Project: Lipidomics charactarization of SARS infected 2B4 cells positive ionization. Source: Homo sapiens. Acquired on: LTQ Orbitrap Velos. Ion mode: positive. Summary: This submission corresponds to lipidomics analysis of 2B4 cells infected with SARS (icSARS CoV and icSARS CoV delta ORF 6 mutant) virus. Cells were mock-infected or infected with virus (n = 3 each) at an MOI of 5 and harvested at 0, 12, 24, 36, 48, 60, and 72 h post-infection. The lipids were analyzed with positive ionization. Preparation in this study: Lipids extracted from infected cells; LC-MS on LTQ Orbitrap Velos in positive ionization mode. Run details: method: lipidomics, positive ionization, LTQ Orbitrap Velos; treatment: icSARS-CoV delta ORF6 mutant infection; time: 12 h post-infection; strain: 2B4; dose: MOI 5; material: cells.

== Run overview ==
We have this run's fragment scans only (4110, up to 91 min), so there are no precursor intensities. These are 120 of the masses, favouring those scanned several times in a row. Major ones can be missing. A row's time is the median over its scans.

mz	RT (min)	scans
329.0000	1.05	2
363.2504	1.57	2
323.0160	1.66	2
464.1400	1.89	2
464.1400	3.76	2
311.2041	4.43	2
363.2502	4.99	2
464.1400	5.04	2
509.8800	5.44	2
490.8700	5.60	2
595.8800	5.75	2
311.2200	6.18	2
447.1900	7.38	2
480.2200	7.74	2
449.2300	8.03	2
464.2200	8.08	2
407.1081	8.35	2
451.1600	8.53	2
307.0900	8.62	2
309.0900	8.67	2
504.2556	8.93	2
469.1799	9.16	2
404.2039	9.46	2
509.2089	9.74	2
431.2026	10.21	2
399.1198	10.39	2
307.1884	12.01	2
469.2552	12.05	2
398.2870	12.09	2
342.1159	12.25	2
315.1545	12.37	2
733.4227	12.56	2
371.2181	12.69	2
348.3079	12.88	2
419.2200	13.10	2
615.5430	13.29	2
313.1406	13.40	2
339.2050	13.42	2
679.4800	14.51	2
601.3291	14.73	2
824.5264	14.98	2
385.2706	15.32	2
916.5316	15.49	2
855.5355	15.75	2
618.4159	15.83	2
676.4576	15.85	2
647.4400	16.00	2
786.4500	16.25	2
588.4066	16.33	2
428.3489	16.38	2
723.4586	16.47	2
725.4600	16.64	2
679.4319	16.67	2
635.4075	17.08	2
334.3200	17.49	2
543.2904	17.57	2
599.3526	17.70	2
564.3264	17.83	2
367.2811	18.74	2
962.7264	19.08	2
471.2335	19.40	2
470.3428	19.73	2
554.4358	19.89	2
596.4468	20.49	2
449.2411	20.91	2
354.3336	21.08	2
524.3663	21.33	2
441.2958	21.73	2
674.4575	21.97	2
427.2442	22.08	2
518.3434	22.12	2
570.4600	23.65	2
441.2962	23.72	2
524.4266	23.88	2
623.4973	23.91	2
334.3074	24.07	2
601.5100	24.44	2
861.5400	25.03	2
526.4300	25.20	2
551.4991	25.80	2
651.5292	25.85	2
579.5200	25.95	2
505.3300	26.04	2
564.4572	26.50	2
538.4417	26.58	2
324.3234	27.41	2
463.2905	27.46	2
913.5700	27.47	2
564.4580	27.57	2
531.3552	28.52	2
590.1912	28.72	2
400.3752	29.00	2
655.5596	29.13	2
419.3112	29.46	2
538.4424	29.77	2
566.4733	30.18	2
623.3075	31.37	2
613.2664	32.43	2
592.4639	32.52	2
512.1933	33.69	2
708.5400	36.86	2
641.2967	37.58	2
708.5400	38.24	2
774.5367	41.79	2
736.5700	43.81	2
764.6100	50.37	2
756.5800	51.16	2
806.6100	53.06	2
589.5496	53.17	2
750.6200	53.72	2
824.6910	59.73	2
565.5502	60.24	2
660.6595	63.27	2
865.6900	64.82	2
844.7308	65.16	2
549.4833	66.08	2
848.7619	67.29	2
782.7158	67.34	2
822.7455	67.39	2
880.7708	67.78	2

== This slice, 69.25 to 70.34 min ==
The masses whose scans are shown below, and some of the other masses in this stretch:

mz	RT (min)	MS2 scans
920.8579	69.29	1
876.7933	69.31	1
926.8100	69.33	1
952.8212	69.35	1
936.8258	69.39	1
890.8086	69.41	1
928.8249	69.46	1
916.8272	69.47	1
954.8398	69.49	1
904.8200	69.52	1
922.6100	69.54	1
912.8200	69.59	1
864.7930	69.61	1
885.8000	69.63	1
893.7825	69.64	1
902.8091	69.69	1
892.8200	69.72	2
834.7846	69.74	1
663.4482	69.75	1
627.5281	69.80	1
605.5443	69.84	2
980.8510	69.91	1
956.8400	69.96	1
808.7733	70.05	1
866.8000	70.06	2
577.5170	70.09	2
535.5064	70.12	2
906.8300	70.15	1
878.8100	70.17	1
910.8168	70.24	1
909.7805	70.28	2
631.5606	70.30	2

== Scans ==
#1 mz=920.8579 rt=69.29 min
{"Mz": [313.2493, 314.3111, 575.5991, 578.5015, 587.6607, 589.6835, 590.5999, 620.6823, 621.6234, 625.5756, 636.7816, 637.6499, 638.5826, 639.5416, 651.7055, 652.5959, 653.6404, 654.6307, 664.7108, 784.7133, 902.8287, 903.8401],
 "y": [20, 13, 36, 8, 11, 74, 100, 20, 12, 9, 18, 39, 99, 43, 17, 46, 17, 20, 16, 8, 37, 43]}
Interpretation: Tentative composition C58H114NO6+.

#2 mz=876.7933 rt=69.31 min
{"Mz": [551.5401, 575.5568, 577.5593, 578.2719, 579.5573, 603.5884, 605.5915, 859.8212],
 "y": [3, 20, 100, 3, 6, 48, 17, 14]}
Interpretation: Tentative composition C55H106NO6+.

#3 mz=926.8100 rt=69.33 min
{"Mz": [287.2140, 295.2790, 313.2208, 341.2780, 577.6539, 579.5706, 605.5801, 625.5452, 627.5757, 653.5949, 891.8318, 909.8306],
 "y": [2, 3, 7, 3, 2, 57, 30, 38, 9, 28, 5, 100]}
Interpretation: Tentative composition C59H108NO6+.

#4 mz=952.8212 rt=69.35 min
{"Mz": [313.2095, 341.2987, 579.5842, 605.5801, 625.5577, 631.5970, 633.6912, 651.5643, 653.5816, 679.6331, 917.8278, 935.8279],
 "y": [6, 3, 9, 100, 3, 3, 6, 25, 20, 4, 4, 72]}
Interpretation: Tentative composition C61H110NO6+. This scan alone may not settle the call.
Peak assignments: 935.8279: C61H109NO5+• | 653.5816: C44H77O3+ | 651.5643: C44H75O3+ | 605.5801: C40H77O3+ | 579.5842: C42H75+

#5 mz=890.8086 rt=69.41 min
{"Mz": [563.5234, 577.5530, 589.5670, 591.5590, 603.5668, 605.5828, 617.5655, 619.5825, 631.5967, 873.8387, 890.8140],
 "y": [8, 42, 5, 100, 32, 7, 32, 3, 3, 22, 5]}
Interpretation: Tentative composition C56H108NO6+.

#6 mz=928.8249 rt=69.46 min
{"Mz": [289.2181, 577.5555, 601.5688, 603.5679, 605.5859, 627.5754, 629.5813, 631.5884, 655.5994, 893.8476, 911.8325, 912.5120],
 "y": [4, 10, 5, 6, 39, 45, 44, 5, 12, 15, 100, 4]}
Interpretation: Tentative composition C59H110NO6+.
Peak assignments: 655.5994: C44H79O3+ | 629.5813: C42H77O3+ | 605.5859: C43H75N+• | 603.5679: C40H75O3+ | 577.5555: C41H71N+•

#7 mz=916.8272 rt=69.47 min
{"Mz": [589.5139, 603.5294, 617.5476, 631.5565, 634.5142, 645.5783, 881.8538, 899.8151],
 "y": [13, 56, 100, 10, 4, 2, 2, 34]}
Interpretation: Level 3: TG 55:3 | C58H106O6 | [M+NH4]+. Only the total of carbons and double bonds is known.
Peak assignments: 617.5476: C40H73O4+ | 603.5294: C39H71O4+ | 589.5139: C38H69O4+

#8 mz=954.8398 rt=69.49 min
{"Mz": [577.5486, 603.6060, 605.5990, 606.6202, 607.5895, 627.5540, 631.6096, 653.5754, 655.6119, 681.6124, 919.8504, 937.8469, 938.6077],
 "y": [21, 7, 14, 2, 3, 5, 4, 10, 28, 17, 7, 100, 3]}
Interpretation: The ion is C61H112NO6+. This scan alone may not settle the call.

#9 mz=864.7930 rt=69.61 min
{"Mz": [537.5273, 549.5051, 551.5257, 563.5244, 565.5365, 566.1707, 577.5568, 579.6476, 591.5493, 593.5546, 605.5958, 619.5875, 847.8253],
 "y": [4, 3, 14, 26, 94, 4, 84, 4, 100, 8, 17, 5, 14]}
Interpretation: Tentative composition C54H106NO6+. This scan alone may not settle the call.

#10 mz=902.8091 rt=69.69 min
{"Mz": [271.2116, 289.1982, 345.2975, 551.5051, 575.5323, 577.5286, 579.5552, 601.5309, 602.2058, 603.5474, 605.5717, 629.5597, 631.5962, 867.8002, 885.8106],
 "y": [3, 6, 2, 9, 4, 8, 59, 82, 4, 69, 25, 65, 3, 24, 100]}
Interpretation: Tentative composition C57H108NO6+.

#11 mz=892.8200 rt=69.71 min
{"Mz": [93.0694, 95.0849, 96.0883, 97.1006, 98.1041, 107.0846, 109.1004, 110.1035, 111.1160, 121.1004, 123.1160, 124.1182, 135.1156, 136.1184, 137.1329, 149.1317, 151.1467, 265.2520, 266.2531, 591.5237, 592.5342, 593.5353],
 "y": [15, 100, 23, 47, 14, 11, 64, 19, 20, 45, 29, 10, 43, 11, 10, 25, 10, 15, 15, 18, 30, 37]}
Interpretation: The ion is C56H110NO6+. Class: Glycerolipids.
Peak assignments: 265.2520: C18H33O+ | 151.1467: C11H19+ | 149.1317: C11H17+ | 135.1156: C10H15+ | 123.1160: C9H15+ | 121.1004: C9H13+ | 111.1160: C8H15+ | 109.1004: C8H13+ | 107.0846: C8H11+ | 97.1006: C7H13+ | 95.0849: C7H11+ | 93.0694: C7H9+

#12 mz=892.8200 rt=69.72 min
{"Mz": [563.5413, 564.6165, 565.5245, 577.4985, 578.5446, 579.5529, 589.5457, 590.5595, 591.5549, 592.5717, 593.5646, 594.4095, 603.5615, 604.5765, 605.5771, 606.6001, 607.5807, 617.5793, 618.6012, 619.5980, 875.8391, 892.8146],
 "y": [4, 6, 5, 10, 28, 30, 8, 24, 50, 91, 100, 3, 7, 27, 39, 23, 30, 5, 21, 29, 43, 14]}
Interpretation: The ion is C56H110NO6+. Class: Glycerolipids. This scan alone may not settle the call.
Peak assignments: 619.5980: C41H79O3+ | 617.5793: C41H77O3+ | 578.5446: C37H72NO3+

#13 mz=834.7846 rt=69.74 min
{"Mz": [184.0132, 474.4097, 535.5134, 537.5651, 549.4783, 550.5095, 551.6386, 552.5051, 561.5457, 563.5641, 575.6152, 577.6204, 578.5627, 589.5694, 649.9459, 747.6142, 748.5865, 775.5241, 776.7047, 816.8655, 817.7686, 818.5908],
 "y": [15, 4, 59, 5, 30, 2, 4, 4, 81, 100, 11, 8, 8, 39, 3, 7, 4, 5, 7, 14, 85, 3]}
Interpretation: Tentative composition C53H104NO5+.

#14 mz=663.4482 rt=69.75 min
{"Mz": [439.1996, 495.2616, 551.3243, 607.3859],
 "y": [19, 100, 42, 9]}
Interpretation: C42H63O4P, seen as [M+H]+. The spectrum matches Tris(2,4-di-tert-butylphenyl)phosphate, CC(C)(C)c1ccc(OP(=O)(Oc2ccc(C(C)(C)C)cc2C(C)(C)C)Oc2ccc(C(C)(C)C)cc2C(C)(C)C)c(C(C)(C)C)c1 (MSI level 2).
Peak assignments: 607.3859: C38H56O4P+ | 551.3243: C34H48O4P+ | 495.2616: C30H40O4P+ | 439.1996: C26H32O4P+

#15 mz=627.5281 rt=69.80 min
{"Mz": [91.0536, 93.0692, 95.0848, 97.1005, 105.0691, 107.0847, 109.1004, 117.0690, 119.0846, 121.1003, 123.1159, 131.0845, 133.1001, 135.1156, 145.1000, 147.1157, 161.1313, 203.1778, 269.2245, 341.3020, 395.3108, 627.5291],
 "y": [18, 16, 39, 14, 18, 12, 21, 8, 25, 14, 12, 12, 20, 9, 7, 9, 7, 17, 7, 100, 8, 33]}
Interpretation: C41H71O4+; most likely C41H72O5 as [M+H-H2O]+. No structure assigned.
Peak assignments: 627.5291: C41H71O4+ (precursor) | 395.3108: C24H43O4+ | 341.3020: C21H41O3+ | 269.2245: C20H29+ | 203.1778: C15H23+ | 161.1313: C12H17+ | 147.1157: C11H15+ | 145.1000: C11H13+ | 135.1156: C10H15+ | 133.1001: C10H13+ | 131.0845: C10H11+ | 123.1159: C9H15+ | 121.1003: C9H13+ | 119.0846: C9H11+ | 117.0690: C9H9+ | 109.1004: C8H13+ | 107.0847: C8H11+ | 105.0691: C8H9+ | 97.1005: C7H13+ | 95.0848: C7H11+ | 93.0692: C7H9+ | 91.0536: C7H7+

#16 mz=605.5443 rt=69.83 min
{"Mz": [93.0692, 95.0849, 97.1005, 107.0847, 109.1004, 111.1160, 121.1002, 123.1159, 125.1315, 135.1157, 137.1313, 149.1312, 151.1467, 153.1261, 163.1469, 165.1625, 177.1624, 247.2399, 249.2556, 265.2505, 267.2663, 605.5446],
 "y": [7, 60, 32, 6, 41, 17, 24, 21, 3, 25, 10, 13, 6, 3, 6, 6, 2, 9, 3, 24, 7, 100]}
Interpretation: C39H73O4+; most likely C39H74O5 as [M+H-H2O]+. No structure assigned.
Peak assignments: 605.5446: C39H73O4+ (precursor) | 267.2663: C18H35O+ | 265.2505: C18H33O+ | 249.2556: C18H33+ | 247.2399: C18H31+ | 165.1625: C12H21+ | 163.1469: C12H19+ | 153.1261: C10H17O+ | 151.1467: C11H19+ | 149.1312: C11H17+ | 137.1313: C10H17+ | 135.1157: C10H15+ | 125.1315: C9H17+ | 123.1159: C9H15+ | 121.1002: C9H13+ | 111.1160: C8H15+ | 109.1004: C8H13+ | 107.0847: C8H11+ | 97.1005: C7H13+ | 95.0849: C7H11+ | 93.0692: C7H9+

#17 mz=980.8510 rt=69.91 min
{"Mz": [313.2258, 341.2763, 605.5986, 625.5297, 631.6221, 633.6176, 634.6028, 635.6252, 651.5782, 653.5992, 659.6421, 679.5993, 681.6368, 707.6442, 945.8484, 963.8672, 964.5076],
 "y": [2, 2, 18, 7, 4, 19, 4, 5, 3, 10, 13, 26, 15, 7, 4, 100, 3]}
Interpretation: Tentative composition C63H114NO6+. This scan alone may not settle the call.

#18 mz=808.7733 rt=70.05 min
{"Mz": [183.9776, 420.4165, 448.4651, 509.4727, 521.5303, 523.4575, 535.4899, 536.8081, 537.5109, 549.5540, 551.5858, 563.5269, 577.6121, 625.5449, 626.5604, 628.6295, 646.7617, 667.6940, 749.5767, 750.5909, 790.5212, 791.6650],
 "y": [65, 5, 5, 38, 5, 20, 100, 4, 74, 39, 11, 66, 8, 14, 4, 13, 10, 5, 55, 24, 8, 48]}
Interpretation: Tentative composition C51H102NO5+. This scan alone may not settle the call.

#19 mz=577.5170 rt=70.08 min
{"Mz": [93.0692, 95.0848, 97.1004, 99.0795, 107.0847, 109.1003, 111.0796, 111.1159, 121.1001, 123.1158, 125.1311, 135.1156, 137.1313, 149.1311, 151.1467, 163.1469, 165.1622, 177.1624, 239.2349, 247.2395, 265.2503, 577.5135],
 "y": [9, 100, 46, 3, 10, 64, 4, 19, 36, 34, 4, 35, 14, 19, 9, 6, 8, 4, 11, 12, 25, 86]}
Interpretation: The ion is C37H69O4+. Class: Glycerolipids.
Peak assignments: 577.5135: C37H69O4+ (precursor) | 265.2503: C18H33O+ | 247.2395: C18H31+ | 239.2349: C16H31O+ | 177.1624: C13H21+ | 165.1622: C12H21+ | 163.1469: C12H19+ | 151.1467: C11H19+ | 149.1311: C11H17+ | 137.1313: C10H17+ | 135.1156: C10H15+ | 125.1311: C9H17+ | 123.1158: C9H15+ | 121.1001: C9H13+ | 111.1159: C8H15+ | 109.1003: C8H13+ | 107.0847: C8H11+ | 97.1004: C7H13+ | 95.0848: C7H11+ | 93.0692: C7H9+

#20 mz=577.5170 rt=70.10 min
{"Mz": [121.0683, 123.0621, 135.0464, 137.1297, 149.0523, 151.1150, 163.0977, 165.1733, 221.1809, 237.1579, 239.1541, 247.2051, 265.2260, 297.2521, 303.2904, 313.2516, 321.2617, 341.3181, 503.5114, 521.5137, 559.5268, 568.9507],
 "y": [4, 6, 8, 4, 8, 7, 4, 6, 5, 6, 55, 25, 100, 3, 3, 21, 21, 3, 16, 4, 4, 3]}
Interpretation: The ion is C37H69O4+. This scan alone may not settle the call.

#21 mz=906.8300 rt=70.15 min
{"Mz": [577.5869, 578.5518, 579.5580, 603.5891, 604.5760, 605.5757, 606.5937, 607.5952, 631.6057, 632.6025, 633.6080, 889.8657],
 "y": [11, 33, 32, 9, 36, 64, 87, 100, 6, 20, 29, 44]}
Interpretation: Tentative composition C57H110NO6+. The selected precursor is its M+2 isotope peak.

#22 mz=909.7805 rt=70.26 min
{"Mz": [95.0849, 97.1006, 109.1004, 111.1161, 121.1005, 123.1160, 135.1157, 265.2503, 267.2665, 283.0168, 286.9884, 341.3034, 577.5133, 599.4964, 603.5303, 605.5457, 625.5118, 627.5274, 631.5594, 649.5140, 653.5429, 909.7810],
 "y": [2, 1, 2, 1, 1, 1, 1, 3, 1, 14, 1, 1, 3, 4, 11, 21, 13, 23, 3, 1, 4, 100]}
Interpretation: C57H106NaO6+; most likely C57H106O6 as [M+Na]+. No structure assigned. Class: Glycerolipids.
Peak assignments: 909.7810: C57H106NaO6+ (precursor) | 653.5429: C41H74NaO4+ | 625.5118: C39H70NaO4+ | 341.3034: C21H41O3+ | 265.2503: C18H33O+ | 135.1157: C10H15+ | 123.1160: C9H15+ | 109.1004: C8H13+ | 97.1006: C7H13+ | 95.0849: C7H11+

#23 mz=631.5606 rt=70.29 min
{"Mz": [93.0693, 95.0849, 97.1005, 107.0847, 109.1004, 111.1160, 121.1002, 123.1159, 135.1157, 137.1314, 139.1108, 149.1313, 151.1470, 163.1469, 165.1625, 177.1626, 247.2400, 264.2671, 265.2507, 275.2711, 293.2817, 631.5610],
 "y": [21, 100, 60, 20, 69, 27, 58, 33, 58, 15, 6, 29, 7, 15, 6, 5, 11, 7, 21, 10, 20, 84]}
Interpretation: Tentative composition C41H75O4+.
Peak assignments: 631.5610: C41H75O4+ (precursor) | 293.2817: C20H37O+ | 275.2711: C20H35+ | 265.2507: C18H33O+ | 247.2400: C18H31+ | 177.1626: C13H21+ | 165.1625: C12H21+ | 163.1469: C12H19+ | 151.1470: C11H19+ | 149.1313: C11H17+ | 139.1108: C9H15O+ | 137.1314: C10H17+ | 135.1157: C10H15+ | 123.1159: C9H15+ | 121.1002: C9H13+ | 111.1160: C8H15+ | 109.1004: C8H13+ | 107.0847: C8H11+ | 97.1005: C7H13+ | 95.0849: C7H11+ | 93.0693: C7H9+

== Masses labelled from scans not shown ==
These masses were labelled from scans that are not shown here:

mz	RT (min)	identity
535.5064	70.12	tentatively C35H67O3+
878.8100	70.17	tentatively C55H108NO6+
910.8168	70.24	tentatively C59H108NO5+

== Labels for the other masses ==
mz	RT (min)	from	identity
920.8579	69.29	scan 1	tentatively C58H114NO6+
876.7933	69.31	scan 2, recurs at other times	tentatively C55H106NO6+ (perhaps background, or a peak's tail)
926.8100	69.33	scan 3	tentatively C59H108NO6+
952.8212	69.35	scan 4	tentatively C61H110NO6+
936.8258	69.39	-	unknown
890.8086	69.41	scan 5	tentatively C56H108NO6+
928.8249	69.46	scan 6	tentatively C59H110NO6+
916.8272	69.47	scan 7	TG 55:3, C58H106O6 [M+NH4]+
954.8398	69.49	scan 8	probably C61H112NO6+
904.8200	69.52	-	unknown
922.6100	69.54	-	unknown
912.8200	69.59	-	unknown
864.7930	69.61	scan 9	tentatively C54H106NO6+
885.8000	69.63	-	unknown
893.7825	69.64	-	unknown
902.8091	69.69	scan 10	tentatively C57H108NO6+
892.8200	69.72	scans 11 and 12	C56H110NO6+
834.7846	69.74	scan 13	tentatively C53H104NO5+
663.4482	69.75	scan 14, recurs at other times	putatively Tris(2,4-di-tert-butylphenyl)phosphate, C42H63O4P [M+H]+, usually a lab contaminant (perhaps background, or a peak's tail)
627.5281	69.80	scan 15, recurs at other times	probably C41H72O5 [M+H-H2O]+ (perhaps background, or a peak's tail)
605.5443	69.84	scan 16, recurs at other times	probably C39H74O5 [M+H-H2O]+ (perhaps background, or a peak's tail)
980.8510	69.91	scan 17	tentatively C63H114NO6+
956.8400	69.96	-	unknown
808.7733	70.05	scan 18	tentatively C51H102NO5+
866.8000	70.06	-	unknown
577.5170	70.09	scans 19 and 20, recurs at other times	C37H69O4+ (perhaps background, or a peak's tail)
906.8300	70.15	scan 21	perhaps an isotope peak of C57H110NO6+
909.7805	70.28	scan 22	probably C57H106O6 [M+Na]+
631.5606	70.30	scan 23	tentatively C41H75O4+